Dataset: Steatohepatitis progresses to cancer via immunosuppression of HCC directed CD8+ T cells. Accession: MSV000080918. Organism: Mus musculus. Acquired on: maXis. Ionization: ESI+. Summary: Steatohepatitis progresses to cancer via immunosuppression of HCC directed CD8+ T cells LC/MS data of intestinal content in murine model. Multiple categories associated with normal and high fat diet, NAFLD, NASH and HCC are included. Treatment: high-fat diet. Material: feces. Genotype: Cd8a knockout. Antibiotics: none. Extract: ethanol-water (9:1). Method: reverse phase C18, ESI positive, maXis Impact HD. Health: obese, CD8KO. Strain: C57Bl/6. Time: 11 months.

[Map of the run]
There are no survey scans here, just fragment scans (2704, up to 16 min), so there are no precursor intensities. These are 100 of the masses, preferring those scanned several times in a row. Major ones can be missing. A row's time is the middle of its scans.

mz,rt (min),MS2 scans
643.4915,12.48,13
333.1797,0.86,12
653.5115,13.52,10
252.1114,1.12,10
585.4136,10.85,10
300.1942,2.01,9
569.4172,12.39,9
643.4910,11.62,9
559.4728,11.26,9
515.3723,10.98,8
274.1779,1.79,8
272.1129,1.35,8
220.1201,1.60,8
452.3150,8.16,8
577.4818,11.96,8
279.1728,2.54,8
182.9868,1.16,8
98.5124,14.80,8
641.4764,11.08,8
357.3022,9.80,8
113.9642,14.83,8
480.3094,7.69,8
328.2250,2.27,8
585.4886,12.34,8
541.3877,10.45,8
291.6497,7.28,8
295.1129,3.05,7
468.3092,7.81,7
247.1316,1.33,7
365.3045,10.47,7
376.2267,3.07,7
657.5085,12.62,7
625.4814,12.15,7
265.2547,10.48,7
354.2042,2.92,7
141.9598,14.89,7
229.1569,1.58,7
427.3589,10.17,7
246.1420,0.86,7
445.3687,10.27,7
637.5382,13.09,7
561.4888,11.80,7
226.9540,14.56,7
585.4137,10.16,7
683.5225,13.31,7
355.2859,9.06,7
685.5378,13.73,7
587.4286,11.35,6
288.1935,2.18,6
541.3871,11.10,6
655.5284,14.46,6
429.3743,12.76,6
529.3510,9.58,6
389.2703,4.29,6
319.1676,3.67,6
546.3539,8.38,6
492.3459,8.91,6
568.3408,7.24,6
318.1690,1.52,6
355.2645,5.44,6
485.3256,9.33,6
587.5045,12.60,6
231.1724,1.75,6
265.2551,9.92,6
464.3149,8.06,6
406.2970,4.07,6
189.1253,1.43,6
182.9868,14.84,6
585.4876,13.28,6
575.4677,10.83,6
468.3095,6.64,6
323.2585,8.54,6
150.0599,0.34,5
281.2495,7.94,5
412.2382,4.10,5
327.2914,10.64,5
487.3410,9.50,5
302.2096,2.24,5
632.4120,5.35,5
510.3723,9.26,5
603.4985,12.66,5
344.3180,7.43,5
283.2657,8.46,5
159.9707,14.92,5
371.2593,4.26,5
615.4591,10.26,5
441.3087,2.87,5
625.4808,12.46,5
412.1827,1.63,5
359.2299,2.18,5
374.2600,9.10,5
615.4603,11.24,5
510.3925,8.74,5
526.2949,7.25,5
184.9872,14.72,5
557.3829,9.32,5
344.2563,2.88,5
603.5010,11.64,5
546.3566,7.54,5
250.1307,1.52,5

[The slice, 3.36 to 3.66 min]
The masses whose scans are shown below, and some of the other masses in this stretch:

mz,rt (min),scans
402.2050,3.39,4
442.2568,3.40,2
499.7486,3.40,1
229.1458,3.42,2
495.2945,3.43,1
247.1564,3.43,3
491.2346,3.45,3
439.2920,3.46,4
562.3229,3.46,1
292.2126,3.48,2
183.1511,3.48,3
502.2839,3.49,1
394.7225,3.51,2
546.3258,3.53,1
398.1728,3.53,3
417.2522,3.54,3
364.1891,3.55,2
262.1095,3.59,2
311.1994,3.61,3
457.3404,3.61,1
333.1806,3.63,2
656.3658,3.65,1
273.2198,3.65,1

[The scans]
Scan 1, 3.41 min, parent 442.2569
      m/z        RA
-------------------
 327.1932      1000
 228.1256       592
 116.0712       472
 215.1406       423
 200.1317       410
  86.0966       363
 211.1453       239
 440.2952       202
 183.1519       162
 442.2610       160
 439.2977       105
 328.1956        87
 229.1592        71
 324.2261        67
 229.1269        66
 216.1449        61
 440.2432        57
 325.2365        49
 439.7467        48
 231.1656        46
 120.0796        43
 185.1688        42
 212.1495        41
Tentatively COC(=O)CCC(=O)NC(CC(C)C)C(=O)NC(C(=O)N1CCCC1C(=O)O)C(C)C or a related isomer (C21H35N3O7, [M+H]+). Confidence 0.52.
Ranked candidates for C21H35N3O7 [M+H]+: COC(=O)CCC(=O)NC(CC(C)C)C(=O)NC(C(=O)N1CCCC1C(=O)O)C(C)C: 0.11; CC(C)CC(NC(=O)CCCC(=O)O)C(=O)NC(C(=O)N1CCCC1C(=O)O)C(C)C (in silico): 0.03; not listed: 0.86

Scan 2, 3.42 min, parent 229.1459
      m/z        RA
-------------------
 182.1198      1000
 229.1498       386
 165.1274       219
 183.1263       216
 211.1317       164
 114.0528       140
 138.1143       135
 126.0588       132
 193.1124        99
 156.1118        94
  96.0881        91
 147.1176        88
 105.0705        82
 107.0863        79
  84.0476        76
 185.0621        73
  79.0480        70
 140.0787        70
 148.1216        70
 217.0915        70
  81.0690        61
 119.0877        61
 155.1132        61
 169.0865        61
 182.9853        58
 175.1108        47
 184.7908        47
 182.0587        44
Best ion formula, uncertain: C12H21O4+. This scan alone may not settle the call. Some main peaks are unassigned, so the spectrum may be mixed.

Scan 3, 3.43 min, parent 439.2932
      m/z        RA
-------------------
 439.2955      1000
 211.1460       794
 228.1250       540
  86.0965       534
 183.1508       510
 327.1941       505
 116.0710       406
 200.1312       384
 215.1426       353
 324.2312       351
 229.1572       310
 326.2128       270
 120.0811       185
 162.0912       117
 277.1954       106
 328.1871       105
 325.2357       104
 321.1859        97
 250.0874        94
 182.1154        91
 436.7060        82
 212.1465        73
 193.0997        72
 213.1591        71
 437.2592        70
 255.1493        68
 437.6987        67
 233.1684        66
Likely formula C22H38N4O5 ([M+H]+, ion C22H39N4O5+). Confidence 0.92. Likely class: Polypeptides. This scan alone may not settle the call.
Ranked candidates for C22H38N4O5 [M+H]+: CCC(C)C(N)C(=O)N1CCCC1C(=O)NC(CC(C)C)C(=O)N1CCCC1C(=O)O (in silico): 0.04; CC(C)CC(N)C(=O)N1CCCC1C(=O)NC(CC(C)C)C(=O)N1CCCC1C(=O)O (in silico): 0.04; CCC(C)C(NC(=O)C1CCCN1C(=O)C(N)CC(C)C)C(=O)N1CCCC1C(=O)O (in silico): 0.03; not listed: 0.89

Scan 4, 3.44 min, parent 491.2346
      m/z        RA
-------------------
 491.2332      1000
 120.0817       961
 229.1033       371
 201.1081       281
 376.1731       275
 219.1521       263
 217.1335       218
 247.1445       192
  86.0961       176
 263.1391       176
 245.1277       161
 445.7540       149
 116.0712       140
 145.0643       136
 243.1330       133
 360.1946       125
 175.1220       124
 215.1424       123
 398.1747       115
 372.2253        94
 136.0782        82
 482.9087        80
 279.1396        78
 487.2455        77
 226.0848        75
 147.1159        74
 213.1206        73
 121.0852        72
Peaks explained: 376.1731 C19H26N3O3S+, 217.1335 C13H17N2O+, 201.1081 C9H17N2OS+, 120.0817 C8H10N+. Likely formula C24H34N4O5S ([M+H]+, ion C24H35N4O5S+). Confidence 0.80.
Ranked candidates for C24H34N4O5S [M+H]+: CSCCC(N)C(=O)N1CCCC1C(=O)NC(Cc1ccccc1)C(=O)N1CCCC1C(=O)O (in silico): 0.16; CSCCC(NC(=O)C1CCCN1)C(=O)NC(Cc1ccccc1)C(=O)N1CCCC1C(=O)O (in silico): 0.03; not listed: 0.81

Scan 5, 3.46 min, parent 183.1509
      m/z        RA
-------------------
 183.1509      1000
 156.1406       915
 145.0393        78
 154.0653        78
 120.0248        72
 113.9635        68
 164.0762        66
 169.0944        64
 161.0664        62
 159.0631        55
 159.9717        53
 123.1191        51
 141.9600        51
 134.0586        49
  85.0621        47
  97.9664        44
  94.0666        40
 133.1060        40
Best ion formula, uncertain: C10H19N2O+. This scan alone may not settle the call.

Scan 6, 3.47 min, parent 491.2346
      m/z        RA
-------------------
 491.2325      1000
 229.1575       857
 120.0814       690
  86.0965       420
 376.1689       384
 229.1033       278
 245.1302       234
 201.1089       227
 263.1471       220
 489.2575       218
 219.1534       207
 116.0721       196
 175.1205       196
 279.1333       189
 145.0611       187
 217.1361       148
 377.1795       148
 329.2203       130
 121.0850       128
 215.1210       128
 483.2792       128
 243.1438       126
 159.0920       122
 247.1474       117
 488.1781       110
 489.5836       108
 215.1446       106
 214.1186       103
Best ion formula, uncertain: C24H35N4O5S+. This scan alone may not settle the call. Confidence 0.81.
Ranked candidates for C24H34N4O5S [M+H]+: CSCCC(N)C(=O)N1CCCC1C(=O)NC(Cc1ccccc1)C(=O)N1CCCC1C(=O)O (in silico): 0.08; CSCCC(NC(=O)C1CCCN1)C(=O)NC(Cc1ccccc1)C(=O)N1CCCC1C(=O)O (in silico): 0.03; not listed: 0.89

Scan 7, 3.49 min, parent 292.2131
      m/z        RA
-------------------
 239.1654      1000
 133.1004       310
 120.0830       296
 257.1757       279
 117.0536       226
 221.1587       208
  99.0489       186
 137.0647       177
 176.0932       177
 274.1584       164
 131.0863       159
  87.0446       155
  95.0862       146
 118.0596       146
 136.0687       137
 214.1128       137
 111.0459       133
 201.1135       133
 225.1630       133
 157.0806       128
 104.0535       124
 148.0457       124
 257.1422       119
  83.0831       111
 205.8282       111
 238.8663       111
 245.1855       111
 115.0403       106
Peaks explained: 257.1757 C14H25O4+, 239.1654 C14H23O3+, 176.0932 C7H14NO4+, 131.0863 C10H11+, 95.0862 C7H11+, 87.0446 C4H7O2+. Best ion formula, uncertain: C14H30NO5+.

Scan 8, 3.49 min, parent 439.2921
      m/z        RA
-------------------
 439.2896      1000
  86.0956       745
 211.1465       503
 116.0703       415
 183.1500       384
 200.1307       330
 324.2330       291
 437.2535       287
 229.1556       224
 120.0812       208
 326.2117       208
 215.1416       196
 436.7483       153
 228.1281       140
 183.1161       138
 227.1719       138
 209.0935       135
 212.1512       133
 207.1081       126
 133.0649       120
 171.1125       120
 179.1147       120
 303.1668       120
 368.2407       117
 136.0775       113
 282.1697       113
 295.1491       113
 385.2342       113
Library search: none. Formula: undetermined. Fragments with one fitting formula: 136.0775 C8H10NO+, 120.0812 C8H10N+, 116.0703 C5H10NO2+, 86.0956 C5H12N+.

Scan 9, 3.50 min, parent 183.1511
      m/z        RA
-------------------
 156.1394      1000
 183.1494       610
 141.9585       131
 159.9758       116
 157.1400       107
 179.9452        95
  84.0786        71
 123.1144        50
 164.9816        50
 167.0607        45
Likely formula C10H18N2O ([M+H]+, ion C10H19N2O+). This scan alone may not settle the call. Confidence 0.87.

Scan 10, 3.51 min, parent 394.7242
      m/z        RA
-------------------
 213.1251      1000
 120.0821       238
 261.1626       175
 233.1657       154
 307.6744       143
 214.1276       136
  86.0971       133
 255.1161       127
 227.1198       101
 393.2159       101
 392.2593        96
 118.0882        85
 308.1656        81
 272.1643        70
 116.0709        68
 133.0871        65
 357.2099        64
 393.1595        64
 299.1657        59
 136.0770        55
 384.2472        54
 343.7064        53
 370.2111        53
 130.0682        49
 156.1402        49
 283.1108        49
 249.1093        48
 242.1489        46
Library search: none. Formula: undetermined. Fragments with one fitting formula: 120.0821 C8H10N+, 118.0882 C5H12NO2+, 116.0709 C5H10NO2+, 86.0971 C5H12N+.

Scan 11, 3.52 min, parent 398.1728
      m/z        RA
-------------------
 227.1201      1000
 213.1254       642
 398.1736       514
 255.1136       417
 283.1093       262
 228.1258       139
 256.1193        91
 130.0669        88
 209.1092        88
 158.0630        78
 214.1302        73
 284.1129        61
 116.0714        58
Likely formula C21H23N3O5 ([M+H]+, ion C21H24N3O5+). Confidence 0.83.
Ranked candidates for C21H23N3O5 [M+H]+: O=C(Cc1c[nH]c2ccccc12)C(=O)N1CCCC1C(=O)N1CCCC1C(=O)O (in silico): 0.21; not listed: 0.79

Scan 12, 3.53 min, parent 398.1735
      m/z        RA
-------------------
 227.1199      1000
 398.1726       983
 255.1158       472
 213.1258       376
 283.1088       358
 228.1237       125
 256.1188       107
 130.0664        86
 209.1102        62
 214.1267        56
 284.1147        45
Assigned product ions: 283.1088 C16H15N2O3+, 255.1158 C15H15N2O2+, 227.1199 C14H15N2O+, 213.1258 C10H17N2O3+. Likely formula C21H23N3O5 ([M+H]+, ion C21H24N3O5+). Confidence 0.84.
Ranked candidates for C21H23N3O5 [M+H]+: O=C(Cc1c[nH]c2ccccc12)C(=O)N1CCCC1C(=O)N1CCCC1C(=O)O (in silico): 0.21; not listed: 0.79

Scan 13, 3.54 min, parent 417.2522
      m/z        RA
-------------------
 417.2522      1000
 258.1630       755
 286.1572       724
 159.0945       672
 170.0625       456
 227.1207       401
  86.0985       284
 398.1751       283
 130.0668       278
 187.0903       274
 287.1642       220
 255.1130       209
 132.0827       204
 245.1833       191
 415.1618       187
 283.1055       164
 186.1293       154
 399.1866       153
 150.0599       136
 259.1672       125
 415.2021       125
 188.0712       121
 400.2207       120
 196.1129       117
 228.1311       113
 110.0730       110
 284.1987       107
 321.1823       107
Composition C22H33N4O4+; not identified further. This scan alone may not settle the call. Confidence 0.93.
Ranked candidates for C22H32N4O4 [M+H]+: CCC(C)C(NC(=O)C(Cc1c[nH]c2ccccc12)NC(=O)C(N)C(C)C)C(=O)O: 0.11; CC(C)CC(NC(=O)C(NC(=O)C(N)Cc1c[nH]c2ccccc12)C(C)C)C(=O)O: 0.11; CCC(C)C(NC(=O)C(NC(=O)C(N)Cc1c[nH]c2ccccc12)C(C)C)C(=O)O: 0.04; not listed: 0.74

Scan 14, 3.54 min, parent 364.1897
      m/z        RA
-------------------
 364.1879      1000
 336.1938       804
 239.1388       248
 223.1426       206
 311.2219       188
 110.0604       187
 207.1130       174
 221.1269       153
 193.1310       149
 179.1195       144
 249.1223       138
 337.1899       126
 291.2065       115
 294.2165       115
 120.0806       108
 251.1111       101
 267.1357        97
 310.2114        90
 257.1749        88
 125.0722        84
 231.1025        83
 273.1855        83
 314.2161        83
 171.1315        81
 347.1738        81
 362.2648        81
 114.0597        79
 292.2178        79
Best ion formula, uncertain: C18H26N3O5+. This scan alone may not settle the call. Confidence 0.87.

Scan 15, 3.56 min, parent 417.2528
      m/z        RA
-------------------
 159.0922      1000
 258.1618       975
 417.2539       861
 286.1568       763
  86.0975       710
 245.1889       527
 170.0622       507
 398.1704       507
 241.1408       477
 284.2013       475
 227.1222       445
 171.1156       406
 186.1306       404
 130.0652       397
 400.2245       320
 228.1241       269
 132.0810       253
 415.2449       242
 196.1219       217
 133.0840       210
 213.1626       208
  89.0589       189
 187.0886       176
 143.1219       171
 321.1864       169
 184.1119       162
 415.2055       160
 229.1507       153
Composition C22H33N4O4+; not identified further. This scan alone may not settle the call. Confidence 0.93.
Ranked candidates for C22H32N4O4 [M+H]+: CCC(C)C(NC(=O)C(Cc1c[nH]c2ccccc12)NC(=O)C(N)C(C)C)C(=O)O: 0.11; CC(C)CC(NC(=O)C(NC(=O)C(N)Cc1c[nH]c2ccccc12)C(C)C)C(=O)O: 0.11; CCC(C)C(NC(=O)C(NC(=O)C(N)Cc1c[nH]c2ccccc12)C(C)C)C(=O)O: 0.04; not listed: 0.74

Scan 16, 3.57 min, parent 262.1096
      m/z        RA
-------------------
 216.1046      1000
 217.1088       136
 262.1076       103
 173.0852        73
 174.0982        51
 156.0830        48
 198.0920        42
Likely formula C14H15NO4 ([M+H]+, ion C14H16NO4+). This scan alone may not settle the call. Confidence 0.76.

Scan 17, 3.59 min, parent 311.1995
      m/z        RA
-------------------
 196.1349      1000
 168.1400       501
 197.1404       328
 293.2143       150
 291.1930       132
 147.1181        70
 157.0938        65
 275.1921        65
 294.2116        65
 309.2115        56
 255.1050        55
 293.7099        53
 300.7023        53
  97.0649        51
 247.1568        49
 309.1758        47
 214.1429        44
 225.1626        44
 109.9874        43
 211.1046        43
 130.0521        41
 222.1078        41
Likely formula C16H26N2O4 ([M+H]+, ion C16H27N2O4+). Confidence 0.75. Likely class: Carboxylic acids and derivatives.
Ranked candidates for C16H26N2O4 [M+H]+: CC(C)(C)CC(=O)N1CCCC1C(=O)N1CCC(C(=O)O)C1: 0.13; CCCCCC(=O)N1CCCC1C(=O)N1CCCC1C(=O)O (in silico): 0.06; not listed: 0.81

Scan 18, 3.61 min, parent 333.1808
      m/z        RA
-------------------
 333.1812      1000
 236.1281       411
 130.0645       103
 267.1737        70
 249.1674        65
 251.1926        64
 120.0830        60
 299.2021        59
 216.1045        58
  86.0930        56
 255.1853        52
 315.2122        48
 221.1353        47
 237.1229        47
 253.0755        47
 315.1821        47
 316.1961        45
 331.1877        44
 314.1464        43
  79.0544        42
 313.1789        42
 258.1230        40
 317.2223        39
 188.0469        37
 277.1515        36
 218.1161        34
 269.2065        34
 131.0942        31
Elutes with scan 17, and the two masses fit one molecule, C16H26N2O4, as [M+H]+ there and [M+Na]+ here. That would make the ion C16H26N2NaO4+.

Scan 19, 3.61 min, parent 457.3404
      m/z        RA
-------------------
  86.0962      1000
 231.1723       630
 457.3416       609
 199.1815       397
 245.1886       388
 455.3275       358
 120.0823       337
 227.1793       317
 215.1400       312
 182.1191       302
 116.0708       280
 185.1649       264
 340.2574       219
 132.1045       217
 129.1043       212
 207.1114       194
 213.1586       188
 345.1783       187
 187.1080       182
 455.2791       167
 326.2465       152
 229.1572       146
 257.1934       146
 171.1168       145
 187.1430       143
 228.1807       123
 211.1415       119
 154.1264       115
Likely formula C23H44N4O5 ([M+H]+, ion C23H45N4O5+). Confidence 0.94.

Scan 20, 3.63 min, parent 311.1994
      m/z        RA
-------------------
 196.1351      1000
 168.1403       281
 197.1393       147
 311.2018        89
Likely formula C16H26N2O4 ([M+H]+, ion C16H27N2O4+). Confidence 0.82.
Ranked candidates for C16H26N2O4 [M+H]+: CC(C)(C)CC(=O)N1CCCC1C(=O)N1CCC(C(=O)O)C1: 0.13; CCCCCC(=O)N1CCCC1C(=O)N1CCCC1C(=O)O (in silico): 0.06; not listed: 0.81

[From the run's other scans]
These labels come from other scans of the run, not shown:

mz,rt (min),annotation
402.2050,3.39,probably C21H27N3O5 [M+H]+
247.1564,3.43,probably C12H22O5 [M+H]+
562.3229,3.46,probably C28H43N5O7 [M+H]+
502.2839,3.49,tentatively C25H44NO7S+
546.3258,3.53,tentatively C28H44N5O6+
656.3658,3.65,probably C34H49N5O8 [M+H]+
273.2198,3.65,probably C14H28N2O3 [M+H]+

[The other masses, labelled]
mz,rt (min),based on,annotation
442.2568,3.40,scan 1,"tentatively COC(=O)CCC(=O)NC(CC(C)C)C(=O)NC(C(=O)N1CCCC1C(=O)O)C(C)C or an isomer, C21H35N3O7 [M+H]+"
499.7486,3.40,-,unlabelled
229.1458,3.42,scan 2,tentatively C12H21O4+ (the spectrum may be mixed)
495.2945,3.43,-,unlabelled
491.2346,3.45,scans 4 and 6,probably C24H34N4O5S [M+H]+
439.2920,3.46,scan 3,probably C22H38N4O5 [M+H]+
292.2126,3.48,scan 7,tentatively C14H30NO5+
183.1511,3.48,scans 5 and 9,probably C10H18N2O [M+H]+
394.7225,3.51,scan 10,unlabelled
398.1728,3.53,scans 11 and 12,probably C21H23N3O5 [M+H]+
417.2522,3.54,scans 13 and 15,probably C22H33N4O4+
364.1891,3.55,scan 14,tentatively C18H26N3O5+
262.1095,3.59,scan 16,probably C14H15NO4 [M+H]+
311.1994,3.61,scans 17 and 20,probably C16H26N2O4 [M+H]+
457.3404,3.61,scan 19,probably C23H44N4O5 [M+H]+
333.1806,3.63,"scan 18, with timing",probably [M+Na]+ of the molecule that gives 311.1994 (C16H26N2O4)

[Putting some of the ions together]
- At 3.61 min, 2 masses probably come from one molecule, C16H26N2O4: 311.1994 [M+H]+ and 333.1806 [M+Na]+.